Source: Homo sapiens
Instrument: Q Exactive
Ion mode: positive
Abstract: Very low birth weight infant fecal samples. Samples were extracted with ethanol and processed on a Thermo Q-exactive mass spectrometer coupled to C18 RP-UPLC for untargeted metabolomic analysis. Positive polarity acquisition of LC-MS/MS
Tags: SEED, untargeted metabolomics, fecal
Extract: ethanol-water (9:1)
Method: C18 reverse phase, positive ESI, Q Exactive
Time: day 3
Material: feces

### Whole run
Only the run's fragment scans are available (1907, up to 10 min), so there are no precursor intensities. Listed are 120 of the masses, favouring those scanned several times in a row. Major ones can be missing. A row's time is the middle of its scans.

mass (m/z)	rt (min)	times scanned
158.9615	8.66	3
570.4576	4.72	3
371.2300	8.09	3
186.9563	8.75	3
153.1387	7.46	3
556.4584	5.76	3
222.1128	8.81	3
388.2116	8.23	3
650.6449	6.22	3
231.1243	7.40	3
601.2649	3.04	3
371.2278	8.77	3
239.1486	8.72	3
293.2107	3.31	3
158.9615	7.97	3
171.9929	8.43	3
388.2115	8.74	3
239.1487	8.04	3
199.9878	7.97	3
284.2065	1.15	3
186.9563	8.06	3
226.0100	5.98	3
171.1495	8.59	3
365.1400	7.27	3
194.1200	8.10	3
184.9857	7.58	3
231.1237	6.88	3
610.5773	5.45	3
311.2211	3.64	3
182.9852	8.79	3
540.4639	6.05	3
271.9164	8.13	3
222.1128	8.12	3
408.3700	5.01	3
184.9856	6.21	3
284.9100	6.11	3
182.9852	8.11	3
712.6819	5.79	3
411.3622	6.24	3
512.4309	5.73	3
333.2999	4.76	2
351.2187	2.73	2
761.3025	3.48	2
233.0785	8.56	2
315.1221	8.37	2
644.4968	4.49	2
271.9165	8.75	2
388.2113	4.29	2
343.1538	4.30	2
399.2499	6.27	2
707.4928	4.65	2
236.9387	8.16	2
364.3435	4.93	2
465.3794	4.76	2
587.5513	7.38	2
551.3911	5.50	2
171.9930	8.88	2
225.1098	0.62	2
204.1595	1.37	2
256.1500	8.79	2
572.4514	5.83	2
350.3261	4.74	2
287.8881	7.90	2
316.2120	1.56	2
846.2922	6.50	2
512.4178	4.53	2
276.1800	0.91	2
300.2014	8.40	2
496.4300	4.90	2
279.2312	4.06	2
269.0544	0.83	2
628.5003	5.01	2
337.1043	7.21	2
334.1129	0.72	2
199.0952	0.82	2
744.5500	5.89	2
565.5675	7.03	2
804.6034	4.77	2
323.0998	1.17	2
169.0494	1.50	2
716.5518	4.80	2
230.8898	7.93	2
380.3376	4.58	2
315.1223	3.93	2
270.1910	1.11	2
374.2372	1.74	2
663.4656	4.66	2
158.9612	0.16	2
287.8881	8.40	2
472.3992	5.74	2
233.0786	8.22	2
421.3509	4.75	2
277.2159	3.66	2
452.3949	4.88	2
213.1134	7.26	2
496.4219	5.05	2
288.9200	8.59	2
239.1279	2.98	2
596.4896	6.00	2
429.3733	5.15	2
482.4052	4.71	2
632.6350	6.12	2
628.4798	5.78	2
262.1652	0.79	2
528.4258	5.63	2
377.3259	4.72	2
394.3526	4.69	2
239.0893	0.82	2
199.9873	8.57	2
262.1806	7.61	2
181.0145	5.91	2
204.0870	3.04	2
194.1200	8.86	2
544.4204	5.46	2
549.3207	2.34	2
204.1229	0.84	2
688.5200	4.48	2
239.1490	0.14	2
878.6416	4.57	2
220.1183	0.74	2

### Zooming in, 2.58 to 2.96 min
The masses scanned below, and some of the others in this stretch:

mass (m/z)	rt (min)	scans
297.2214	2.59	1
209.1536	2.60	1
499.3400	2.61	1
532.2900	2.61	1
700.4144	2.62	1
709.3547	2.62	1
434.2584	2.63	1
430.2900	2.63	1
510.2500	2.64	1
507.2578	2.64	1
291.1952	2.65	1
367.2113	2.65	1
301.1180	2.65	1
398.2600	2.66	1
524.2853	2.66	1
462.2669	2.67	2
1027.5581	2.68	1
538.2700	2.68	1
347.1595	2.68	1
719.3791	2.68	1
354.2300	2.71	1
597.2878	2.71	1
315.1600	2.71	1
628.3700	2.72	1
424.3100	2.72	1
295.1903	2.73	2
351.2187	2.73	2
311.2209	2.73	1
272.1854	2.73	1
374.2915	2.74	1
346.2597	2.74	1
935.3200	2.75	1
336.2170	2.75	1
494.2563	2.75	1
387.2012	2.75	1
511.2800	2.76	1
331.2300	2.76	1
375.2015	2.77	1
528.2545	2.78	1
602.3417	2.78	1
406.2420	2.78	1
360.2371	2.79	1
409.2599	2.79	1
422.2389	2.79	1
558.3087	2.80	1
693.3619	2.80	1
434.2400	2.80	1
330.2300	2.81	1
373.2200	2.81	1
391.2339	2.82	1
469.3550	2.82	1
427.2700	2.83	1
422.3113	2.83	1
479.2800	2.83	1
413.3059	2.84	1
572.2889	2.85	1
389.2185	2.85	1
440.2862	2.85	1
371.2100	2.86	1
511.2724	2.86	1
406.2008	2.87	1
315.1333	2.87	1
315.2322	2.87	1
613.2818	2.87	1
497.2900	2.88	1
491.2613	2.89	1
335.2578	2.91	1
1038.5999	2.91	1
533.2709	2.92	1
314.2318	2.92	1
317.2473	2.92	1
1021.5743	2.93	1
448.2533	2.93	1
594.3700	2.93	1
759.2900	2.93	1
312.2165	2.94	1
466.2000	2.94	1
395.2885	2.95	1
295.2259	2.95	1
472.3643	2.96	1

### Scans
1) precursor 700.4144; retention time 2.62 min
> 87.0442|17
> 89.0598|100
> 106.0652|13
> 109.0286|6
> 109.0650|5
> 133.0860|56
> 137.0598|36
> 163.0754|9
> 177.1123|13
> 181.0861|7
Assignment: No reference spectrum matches. No formula scored well. Small ions: 106.0652 C7H8N+, 89.0598 C4H9O2+, 87.0442 C4H7O2+.

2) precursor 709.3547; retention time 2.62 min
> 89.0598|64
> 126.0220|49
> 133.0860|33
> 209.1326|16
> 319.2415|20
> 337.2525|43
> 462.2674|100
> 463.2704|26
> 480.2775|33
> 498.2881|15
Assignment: Ion formula probably C32H57N2O13S+. (p = 0.67).
Peak assignments:
89.0598 C4H9O2+
126.0220 C2H8NO3S+
133.0860 C6H13O3+
462.2674 C22H40NO9+

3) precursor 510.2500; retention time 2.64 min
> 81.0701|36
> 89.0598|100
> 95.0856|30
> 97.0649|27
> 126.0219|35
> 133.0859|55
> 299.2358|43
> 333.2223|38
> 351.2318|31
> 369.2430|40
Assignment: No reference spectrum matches. Candidate ion formulas, none certain: C29H36NO7+, score 0.43. Small ions: 95.0856 C7H11+, 89.0598 C4H9O2+, 81.0701 C6H9+.

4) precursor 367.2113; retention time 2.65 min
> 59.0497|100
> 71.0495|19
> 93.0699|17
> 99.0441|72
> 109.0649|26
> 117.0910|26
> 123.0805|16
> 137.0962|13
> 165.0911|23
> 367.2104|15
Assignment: C20H31O6+; most likely C20H30O6 as [M+H]+. No structure assigned. A better scan would help confirm this. (p = 0.73).
Peak assignments:
59.0497 C3H7O+
71.0495 C4H7O+
93.0699 C7H9+
99.0441 C5H7O2+
109.0649 C7H9O+
117.0910 C6H13O2+
123.0805 C8H11O+
137.0962 C9H13O+
165.0911 C10H13O2+
367.2104 C20H31O6+ precursor

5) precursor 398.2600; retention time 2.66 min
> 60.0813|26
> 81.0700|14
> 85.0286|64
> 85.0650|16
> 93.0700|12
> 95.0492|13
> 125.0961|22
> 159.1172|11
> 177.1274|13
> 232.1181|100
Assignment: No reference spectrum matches. No formula scored well. Small ions: 159.1172 C12H15+, 93.0700 C7H9+, 85.0286 C4H5O2+, 81.0700 C6H9+, 60.0813 C3H10N+.

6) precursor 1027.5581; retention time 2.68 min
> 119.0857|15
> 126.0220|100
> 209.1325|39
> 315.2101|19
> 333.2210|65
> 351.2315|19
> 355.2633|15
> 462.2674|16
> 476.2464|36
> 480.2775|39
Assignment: Ion formula probably C52H87N2O14S2+. (p = 0.55).
Peak assignments:
119.0857 C9H11+
126.0220 C2H8NO3S+
355.2633 C24H35O2+

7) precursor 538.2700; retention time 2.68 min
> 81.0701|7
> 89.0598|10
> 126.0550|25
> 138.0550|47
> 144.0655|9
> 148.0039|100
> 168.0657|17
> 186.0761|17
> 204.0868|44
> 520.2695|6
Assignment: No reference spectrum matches. No formula scored well. Small ions: 144.0655 C6H10NO3+, 89.0598 C4H9O2+, 81.0701 C6H9+.

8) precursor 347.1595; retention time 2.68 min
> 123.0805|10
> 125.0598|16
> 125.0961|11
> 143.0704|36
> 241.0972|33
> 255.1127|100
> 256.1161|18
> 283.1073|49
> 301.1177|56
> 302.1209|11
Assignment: Ion formula probably C18H23N2O5+. A better scan would help confirm this. (p = 0.70).
Peak assignments:
123.0805 C8H11O+
125.0598 C7H9O2+
125.0961 C8H13O+
143.0704 C7H11O3+
241.0972 C14H13N2O2+ (C4H10O3 lost)
255.1127 C15H15N2O2+ (C3H8O3 lost)
283.1073 C16H15N2O3+
301.1177 C16H17N2O4+ (C2H6O lost)

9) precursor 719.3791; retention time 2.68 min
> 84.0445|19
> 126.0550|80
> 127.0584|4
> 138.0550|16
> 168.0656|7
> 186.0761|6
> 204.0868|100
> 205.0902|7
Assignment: Ion formula probably C34H59N2O12S+. (p = 0.50).
Peak assignments:
84.0445 C4H6NO+
126.0550 C6H8NO2+
138.0550 C7H8NO2+
168.0656 C8H10NO3+
186.0761 C8H12NO4+
204.0868 C8H14NO5+

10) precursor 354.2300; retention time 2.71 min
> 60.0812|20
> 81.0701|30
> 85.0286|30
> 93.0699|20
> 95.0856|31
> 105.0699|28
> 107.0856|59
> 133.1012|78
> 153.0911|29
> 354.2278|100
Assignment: C19H32NO5+; most likely C19H31NO5 as [M+H]+. No structure assigned. (p = 0.89). Likely class: Fatty Acyls.
Peak assignments:
60.0812 C3H10N+
81.0701 C6H9+
85.0286 C4H5O2+
93.0699 C7H9+
95.0856 C7H11+
105.0699 C8H9+
107.0856 C8H11+
133.1012 C10H13+
153.0911 C9H13O2+
354.2278 C19H32NO5+ precursor
Chance of each structure for C19H31NO5 [M+H]+:
0.18 CCC=CCC1C(=O)CCC1CC(=O)OC(CC(=O)[O-])C[N+](C)(C)C (in silico)
0.82 something else

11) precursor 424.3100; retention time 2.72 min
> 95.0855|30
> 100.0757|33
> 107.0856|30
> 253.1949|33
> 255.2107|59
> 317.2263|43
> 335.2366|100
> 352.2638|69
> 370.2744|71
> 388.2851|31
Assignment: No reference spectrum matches. No formula scored well. Small ions: 107.0856 C8H11+, 95.0855 C7H11+.

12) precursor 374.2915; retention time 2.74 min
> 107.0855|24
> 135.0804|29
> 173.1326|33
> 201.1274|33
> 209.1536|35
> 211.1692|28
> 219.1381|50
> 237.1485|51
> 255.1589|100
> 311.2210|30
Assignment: Ion formula probably C20H40NO5+. (p = 0.54).
Peak assignments:
107.0855 C8H11+
135.0804 C9H11O+
173.1326 C13H17+
201.1274 C14H17O+
211.1692 C13H23O2+ (C7H17NO3 lost)
311.2210 C18H31O4+

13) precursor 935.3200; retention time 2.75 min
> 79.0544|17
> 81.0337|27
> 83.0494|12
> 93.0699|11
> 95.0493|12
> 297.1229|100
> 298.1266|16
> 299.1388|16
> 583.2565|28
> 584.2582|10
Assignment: C45H51N4O18+; most likely C45H50N4O18 as [M+H]+. No structure assigned. (p = 0.79). Likely class: Tetrapyrroles and derivatives. A better scan would help confirm this.
Peak assignments:
79.0544 C6H7+
81.0337 C5H5O+
83.0494 C5H7O+
93.0699 C7H9+
95.0493 C6H7O+
297.1229 C17H17N2O3+
299.1388 C17H19N2O3+

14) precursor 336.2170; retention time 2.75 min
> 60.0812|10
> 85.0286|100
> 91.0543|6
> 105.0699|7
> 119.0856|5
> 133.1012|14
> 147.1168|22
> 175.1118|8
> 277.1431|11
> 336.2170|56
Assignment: A weak lead: CAR 12:4, C19H29NO4, [M+H]+. (p = 0.64).
Peak assignments:
60.0812 C3H10N+
85.0286 C4H5O2+
91.0543 C7H7+
105.0699 C8H9+
119.0856 C9H11+
133.1012 C10H13+
147.1168 C11H15+ (C8H15NO4 lost)
175.1118 C12H15O+ (C7H15NO3 lost)
277.1431 C16H21O4+ (C3H9N lost)
336.2170 C19H30NO4+ precursor

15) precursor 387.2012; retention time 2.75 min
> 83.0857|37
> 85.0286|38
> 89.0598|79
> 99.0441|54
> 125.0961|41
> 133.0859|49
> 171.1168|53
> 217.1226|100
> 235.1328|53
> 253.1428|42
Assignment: Ion formula probably C19H31O8+. (p = 0.70).
Peak assignments:
83.0857 C6H11+
85.0286 C4H5O2+
89.0598 C4H9O2+
99.0441 C5H7O2+
125.0961 C8H13O+
133.0859 C6H13O3+
171.1168 C13H15+
235.1328 C14H19O3+ (C5H12O5 lost)
253.1428 C14H21O4+ (C5H10O4 lost)

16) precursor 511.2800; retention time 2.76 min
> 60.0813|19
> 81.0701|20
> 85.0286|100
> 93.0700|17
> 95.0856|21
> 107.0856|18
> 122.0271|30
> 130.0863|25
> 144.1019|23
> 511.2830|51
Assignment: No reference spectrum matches. Candidate ion formulas, none certain: C29H39N2O6+, score 0.18. Small ions: 107.0856 C8H11+, 95.0856 C7H11+, 93.0700 C7H9+, 85.0286 C4H5O2+, 81.0701 C6H9+, 60.0813 C3H10N+.

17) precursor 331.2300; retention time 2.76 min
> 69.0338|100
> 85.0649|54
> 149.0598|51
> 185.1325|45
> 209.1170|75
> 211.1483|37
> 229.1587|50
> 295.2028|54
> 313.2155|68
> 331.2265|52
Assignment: Ion formula probably C21H31O3+. (p = 0.80).
Peak assignments:
69.0338 C4H5O+
85.0649 C5H9O+
149.0598 C9H9O2+ (C12H22O lost)
185.1325 C14H17+ (C7H14O3 lost)
209.1170 C12H17O3+ (C9H14 lost)
211.1483 C16H19+ (C5H12O3 lost)
229.1587 C16H21O+ (C5H10O2 lost)
313.2155 C21H29O2+ (H2O lost)
331.2265 C21H31O3+ precursor

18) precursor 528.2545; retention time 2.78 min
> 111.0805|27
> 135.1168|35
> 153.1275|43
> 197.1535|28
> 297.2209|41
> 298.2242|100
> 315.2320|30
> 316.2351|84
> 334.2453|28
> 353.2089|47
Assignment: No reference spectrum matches. No formula scored well. Small ions: 135.1168 C10H15+.

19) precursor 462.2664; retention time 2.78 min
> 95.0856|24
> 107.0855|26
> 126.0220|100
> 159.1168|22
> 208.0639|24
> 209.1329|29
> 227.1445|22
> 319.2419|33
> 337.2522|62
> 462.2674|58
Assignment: Ion formula probably C26H40NO4S+. (p = 0.64).
Peak assignments:
95.0856 C7H11+
107.0855 C8H11+
126.0220 C2H8NO3S+
159.1168 C12H15+
208.0639 C7H14NO4S+
209.1329 C16H17+
227.1445 C16H19O+
319.2419 C24H31+
337.2522 C24H33O+ (C2H7NO3S lost)
462.2674 C26H40NO4S+ precursor

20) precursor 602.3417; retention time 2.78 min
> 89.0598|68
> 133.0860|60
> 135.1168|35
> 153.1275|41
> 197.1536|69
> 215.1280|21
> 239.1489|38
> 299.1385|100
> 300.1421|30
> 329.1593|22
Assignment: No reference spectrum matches. No formula scored well. Small ions: 135.1168 C10H15+, 89.0598 C4H9O2+.

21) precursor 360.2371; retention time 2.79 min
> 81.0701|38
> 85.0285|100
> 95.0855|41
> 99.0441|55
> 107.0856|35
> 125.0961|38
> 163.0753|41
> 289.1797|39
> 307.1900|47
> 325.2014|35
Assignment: C18H34NO6+; most likely C18H30O6 as [M+NH4]+. No structure assigned. (p = 0.90).
Peak assignments:
81.0701 C6H9+
85.0285 C4H5O2+
95.0855 C7H11+
99.0441 C5H7O2+
107.0856 C8H11+
125.0961 C8H13O+
163.0753 C10H11O2+
289.1797 C18H25O3+
307.1900 C18H27O4+ (2 H2O + NH3 lost)
325.2014 C18H29O5+ (H2O + NH3 lost)

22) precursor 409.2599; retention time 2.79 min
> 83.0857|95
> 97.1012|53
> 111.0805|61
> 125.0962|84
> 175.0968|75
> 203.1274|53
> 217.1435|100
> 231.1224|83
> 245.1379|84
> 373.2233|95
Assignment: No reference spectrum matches. No formula scored well. Small ions: 97.1012 C7H13+, 83.0857 C6H11+.

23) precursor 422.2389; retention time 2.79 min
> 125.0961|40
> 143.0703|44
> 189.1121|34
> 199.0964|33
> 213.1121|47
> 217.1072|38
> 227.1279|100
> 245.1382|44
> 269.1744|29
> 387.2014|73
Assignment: Ion formula probably C19H36NO9+.
Peak assignments:
125.0961 C8H13O+
143.0703 C7H11O3+
189.1121 C9H17O4+
199.0964 C10H15O4+
213.1121 C11H17O4+
217.1072 C10H17O5+
227.1279 C12H19O4+ (C7H17NO5 lost)
245.1382 C12H21O5+ (C7H15NO4 lost)
269.1744 C15H25O4+ (C4H11NO5 lost)
387.2014 C19H31O8+ (H2O + NH3 lost)

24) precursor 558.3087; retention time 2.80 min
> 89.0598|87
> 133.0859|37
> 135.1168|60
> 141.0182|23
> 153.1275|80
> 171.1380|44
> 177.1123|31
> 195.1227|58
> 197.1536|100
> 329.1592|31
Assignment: Ion formula probably C24H48NO13+. (p = 0.80).
Peak assignments:
89.0598 C4H9O2+
133.0859 C6H13O3+
135.1168 C10H15+
141.0182 C6H5O4+
153.1275 C10H17O+
171.1380 C10H19O2+
177.1123 C8H17O4+
195.1227 C8H19O5+
197.1536 C12H21O2+

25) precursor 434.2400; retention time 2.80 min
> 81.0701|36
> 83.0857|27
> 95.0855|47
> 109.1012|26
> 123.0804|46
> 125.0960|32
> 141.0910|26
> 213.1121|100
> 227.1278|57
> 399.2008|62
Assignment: Ion formula probably C20H36NO9+. (p = 0.62).
Peak assignments:
81.0701 C6H9+
83.0857 C6H11+
95.0855 C7H11+
109.1012 C8H13+
123.0804 C8H11O+
125.0960 C8H13O+
141.0910 C8H13O2+
213.1121 C11H17O4+
227.1278 C12H19O4+
399.2008 C20H31O8+ (H2O + NH3 lost)

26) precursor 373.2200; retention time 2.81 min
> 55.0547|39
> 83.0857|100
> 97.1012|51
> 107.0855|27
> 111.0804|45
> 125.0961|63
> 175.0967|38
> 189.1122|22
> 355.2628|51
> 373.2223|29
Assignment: Ion formula probably C19H33O7+. (p = 0.88).
Peak assignments:
55.0547 C4H7+
83.0857 C6H11+
97.1012 C7H13+
107.0855 C8H11+
111.0804 C7H11O+
125.0961 C8H13O+
175.0967 C8H15O4+ (C11H18O3 lost)
189.1122 C9H17O4+ (C10H16O3 lost)
373.2223 C19H33O7+ precursor

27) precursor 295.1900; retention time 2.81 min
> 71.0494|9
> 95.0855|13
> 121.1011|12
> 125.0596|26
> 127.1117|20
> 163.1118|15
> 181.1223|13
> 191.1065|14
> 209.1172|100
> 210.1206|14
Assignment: C17H27O4+; most likely C17H26O4 as [M+H]+. No structure assigned. (p = 0.88).
Peak assignments:
71.0494 C4H7O+
95.0855 C7H11+
121.1011 C9H13+ (C8H14O4 lost)
125.0596 C7H9O2+ (C10H18O2 lost)
127.1117 C8H15O+ (C9H12O3 lost)
163.1118 C11H15O+ (C6H12O3 lost)
181.1223 C11H17O2+ (C6H10O2 lost)
191.1065 C12H15O2+ (C5H12O2 lost)
209.1172 C12H17O3+ (C5H10O lost)

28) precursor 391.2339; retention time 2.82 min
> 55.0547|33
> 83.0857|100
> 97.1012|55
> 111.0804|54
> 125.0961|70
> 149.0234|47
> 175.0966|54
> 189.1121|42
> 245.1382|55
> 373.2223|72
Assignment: Ion formula probably C19H35O8+.
Peak assignments:
55.0547 C4H7+
83.0857 C6H11+
97.1012 C7H13+
111.0804 C7H11O+
125.0961 C8H13O+
149.0234 C8H5O3+
175.0966 C8H15O4+
189.1121 C9H17O4+
245.1382 C12H21O5+ (C7H14O3 lost)
373.2223 C19H33O7+ (H2O lost)

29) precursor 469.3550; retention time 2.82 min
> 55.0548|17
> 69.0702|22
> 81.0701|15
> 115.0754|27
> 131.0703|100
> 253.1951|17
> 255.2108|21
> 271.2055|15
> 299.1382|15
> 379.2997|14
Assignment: C27H49O6+; most likely C27H48O6 as [M+H]+. No structure assigned. A better scan would help confirm this. (p = 0.77).
Peak assignments:
55.0548 C4H7+
69.0702 C5H9+
81.0701 C6H9+
115.0754 C6H11O2+
131.0703 C6H11O3+
253.1951 C19H25+
255.2108 C19H27+
379.2997 C27H39O+

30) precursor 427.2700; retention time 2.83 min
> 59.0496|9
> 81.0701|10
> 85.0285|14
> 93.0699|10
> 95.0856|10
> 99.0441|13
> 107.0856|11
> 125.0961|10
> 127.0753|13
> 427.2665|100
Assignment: Ion formula probably C21H40NaO7+. Another ion of the same compound would help confirm this. (p = 0.58).
Peak assignments:
59.0496 C3H7O+
81.0701 C6H9+
85.0285 C4H5O2+
93.0699 C7H9+
95.0856 C7H11+
99.0441 C5H7O2+
107.0856 C8H11+
125.0961 C8H13O+
127.0753 C7H11O2+
427.2665 C21H40NaO7+ precursor

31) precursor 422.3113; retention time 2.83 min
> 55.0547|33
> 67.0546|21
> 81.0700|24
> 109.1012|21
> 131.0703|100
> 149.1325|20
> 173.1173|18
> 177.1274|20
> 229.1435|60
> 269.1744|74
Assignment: Probably MG 18:1;O3, C21H40O7, as [M+NH4]+. (p = 0.71).
Peak assignments:
55.0547 C4H7+
67.0546 C5H7+
81.0700 C6H9+
109.1012 C8H13+
131.0703 C6H11O3+
149.1325 C11H17+
173.1173 C9H17O3+
177.1274 C12H17O+
229.1435 C12H21O4+

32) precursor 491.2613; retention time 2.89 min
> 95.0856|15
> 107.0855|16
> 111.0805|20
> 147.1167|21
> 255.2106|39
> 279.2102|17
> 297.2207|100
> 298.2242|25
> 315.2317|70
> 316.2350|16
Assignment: Composition C27H39O8+; not identified further. (p = 0.94). Likely class: Steroids and steroid derivatives.
Peak assignments:
95.0856 C7H11+
107.0855 C8H11+
111.0805 C7H11O+
147.1167 C11H15+
255.2106 C19H27+
279.2102 C21H27+
297.2207 C21H29O+ (C6H10O7 lost)
315.2317 C21H31O2+ (C6H8O6 lost)

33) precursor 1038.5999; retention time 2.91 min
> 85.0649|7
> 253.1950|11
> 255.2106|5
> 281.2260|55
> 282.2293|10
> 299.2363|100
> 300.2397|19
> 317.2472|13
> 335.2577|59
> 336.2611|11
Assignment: Composition C54H88NO18+; not identified further. Another ion of the same compound would help confirm this. (p = 0.95).
Peak assignments:
85.0649 C5H9O+
253.1950 C19H25+
255.2106 C19H27+
281.2260 C21H29+
299.2363 C21H31O+
317.2472 C21H33O2+
335.2577 C21H35O3+

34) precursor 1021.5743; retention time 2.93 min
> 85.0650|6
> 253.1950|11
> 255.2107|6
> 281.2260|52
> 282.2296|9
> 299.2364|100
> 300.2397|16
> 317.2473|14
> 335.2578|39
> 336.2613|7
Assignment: Composition C54H85O18+; not identified further. (p = 0.98). Likely class: Steroids and steroid derivatives.
Peak assignments:
85.0650 C5H9O+
253.1950 C19H25+
255.2107 C19H27+
281.2260 C21H29+
299.2364 C21H31O+
317.2473 C21H33O2+
335.2578 C21H35O3+

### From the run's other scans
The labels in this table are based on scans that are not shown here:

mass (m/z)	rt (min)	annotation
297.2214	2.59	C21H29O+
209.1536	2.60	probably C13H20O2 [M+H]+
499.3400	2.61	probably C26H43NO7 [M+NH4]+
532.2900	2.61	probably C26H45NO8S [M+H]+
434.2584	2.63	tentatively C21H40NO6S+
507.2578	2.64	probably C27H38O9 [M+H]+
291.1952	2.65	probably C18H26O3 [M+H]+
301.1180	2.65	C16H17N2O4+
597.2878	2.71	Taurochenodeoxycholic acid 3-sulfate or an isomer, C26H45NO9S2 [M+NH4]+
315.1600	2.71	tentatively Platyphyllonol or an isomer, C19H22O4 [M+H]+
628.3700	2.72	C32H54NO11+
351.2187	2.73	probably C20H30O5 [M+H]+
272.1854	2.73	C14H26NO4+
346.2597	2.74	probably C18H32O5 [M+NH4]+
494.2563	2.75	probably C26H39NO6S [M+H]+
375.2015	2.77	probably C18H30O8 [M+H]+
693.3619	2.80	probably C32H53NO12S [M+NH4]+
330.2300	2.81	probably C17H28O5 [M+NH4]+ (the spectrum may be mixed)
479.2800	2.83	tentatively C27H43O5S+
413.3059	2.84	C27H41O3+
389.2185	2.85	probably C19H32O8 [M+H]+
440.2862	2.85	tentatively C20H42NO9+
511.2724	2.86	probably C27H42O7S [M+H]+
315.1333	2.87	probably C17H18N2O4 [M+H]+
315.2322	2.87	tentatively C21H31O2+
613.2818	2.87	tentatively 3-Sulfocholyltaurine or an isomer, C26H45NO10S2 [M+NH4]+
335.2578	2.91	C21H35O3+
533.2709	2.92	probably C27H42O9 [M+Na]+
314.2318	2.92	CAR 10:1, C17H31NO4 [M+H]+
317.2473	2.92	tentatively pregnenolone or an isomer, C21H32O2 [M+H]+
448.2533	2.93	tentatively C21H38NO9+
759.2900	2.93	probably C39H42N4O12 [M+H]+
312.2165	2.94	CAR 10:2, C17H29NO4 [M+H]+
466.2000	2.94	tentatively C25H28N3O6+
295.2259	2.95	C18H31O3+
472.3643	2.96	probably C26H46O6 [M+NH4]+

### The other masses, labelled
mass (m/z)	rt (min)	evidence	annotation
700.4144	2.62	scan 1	unassigned
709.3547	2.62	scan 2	tentatively C32H57N2O13S+
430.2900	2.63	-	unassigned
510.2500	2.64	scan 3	unassigned
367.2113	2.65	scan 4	probably C20H30O6 [M+H]+
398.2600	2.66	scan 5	unassigned
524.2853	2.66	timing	probably [M+NH4]+ of the molecule that gives 507.2578 (C27H38O9)
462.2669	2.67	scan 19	tentatively C26H40NO4S+
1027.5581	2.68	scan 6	tentatively C52H87N2O14S2+
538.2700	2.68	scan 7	unassigned
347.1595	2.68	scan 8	tentatively C18H23N2O5+
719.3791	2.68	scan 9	tentatively C34H59N2O12S+
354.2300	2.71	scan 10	probably C19H31NO5 [M+H]+
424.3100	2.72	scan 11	unassigned
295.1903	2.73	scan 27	probably C17H26O4 [M+H]+
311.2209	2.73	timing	probably [M+H-H2O]+ of the molecule that gives 346.2597 (C18H32O5)
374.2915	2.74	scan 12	tentatively C20H40NO5+
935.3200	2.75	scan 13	probably C45H50N4O18 [M+H]+
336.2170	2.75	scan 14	tentatively CAR 12:4, C19H29NO4 [M+H]+
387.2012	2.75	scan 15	tentatively C19H31O8+
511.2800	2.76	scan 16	unassigned
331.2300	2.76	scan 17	tentatively C21H31O3+
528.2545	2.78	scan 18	unassigned
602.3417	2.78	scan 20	unassigned
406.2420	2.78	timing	probably [M+NH4]+ of the molecule that gives 389.2185 (C19H32O8)
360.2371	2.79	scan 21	probably C18H30O6 [M+NH4]+
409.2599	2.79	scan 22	unassigned
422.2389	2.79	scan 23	tentatively C19H36NO9+
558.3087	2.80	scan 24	tentatively C24H48NO13+
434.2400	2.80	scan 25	tentatively C20H36NO9+
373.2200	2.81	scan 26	tentatively C19H33O7+
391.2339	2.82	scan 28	tentatively C19H35O8+
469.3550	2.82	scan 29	probably C27H48O6 [M+H]+
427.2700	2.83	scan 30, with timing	probably [M+Na]+ of the molecule that gives 422.3113 (likely MG 18:1;O3)
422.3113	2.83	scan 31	likely MG 18:1;O3, C21H40O7 [M+NH4]+
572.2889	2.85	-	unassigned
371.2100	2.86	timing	probably [M+H-H2O]+ of the molecule that gives 389.2185 (C19H32O8)
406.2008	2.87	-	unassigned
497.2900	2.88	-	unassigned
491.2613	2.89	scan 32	C27H39O8+
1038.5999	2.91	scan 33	probably C54H88NO18+
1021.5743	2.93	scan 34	C54H85O18+
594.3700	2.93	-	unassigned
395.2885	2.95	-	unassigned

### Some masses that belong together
- At 2.64 min, 2 masses probably come from one molecule, C27H38O9: 507.2578 [M+H]+ and 524.2853 [M+NH4]+.
- At 2.74 min, 2 masses probably come from one molecule, C18H32O5: 346.2597 [M+NH4]+ and 311.2209 [M+H-H2O]+.
- At 2.83 min, 2 masses probably come from one molecule, likely MG 18:1;O3 (C21H40O7): 422.3113 [M+NH4]+ and 427.2700 [M+Na]+.
- At 2.85 min, 3 masses probably come from one molecule, C19H32O8: 389.2185 [M+H]+, 406.2420 [M+NH4]+ and 371.2100 [M+H-H2O]+.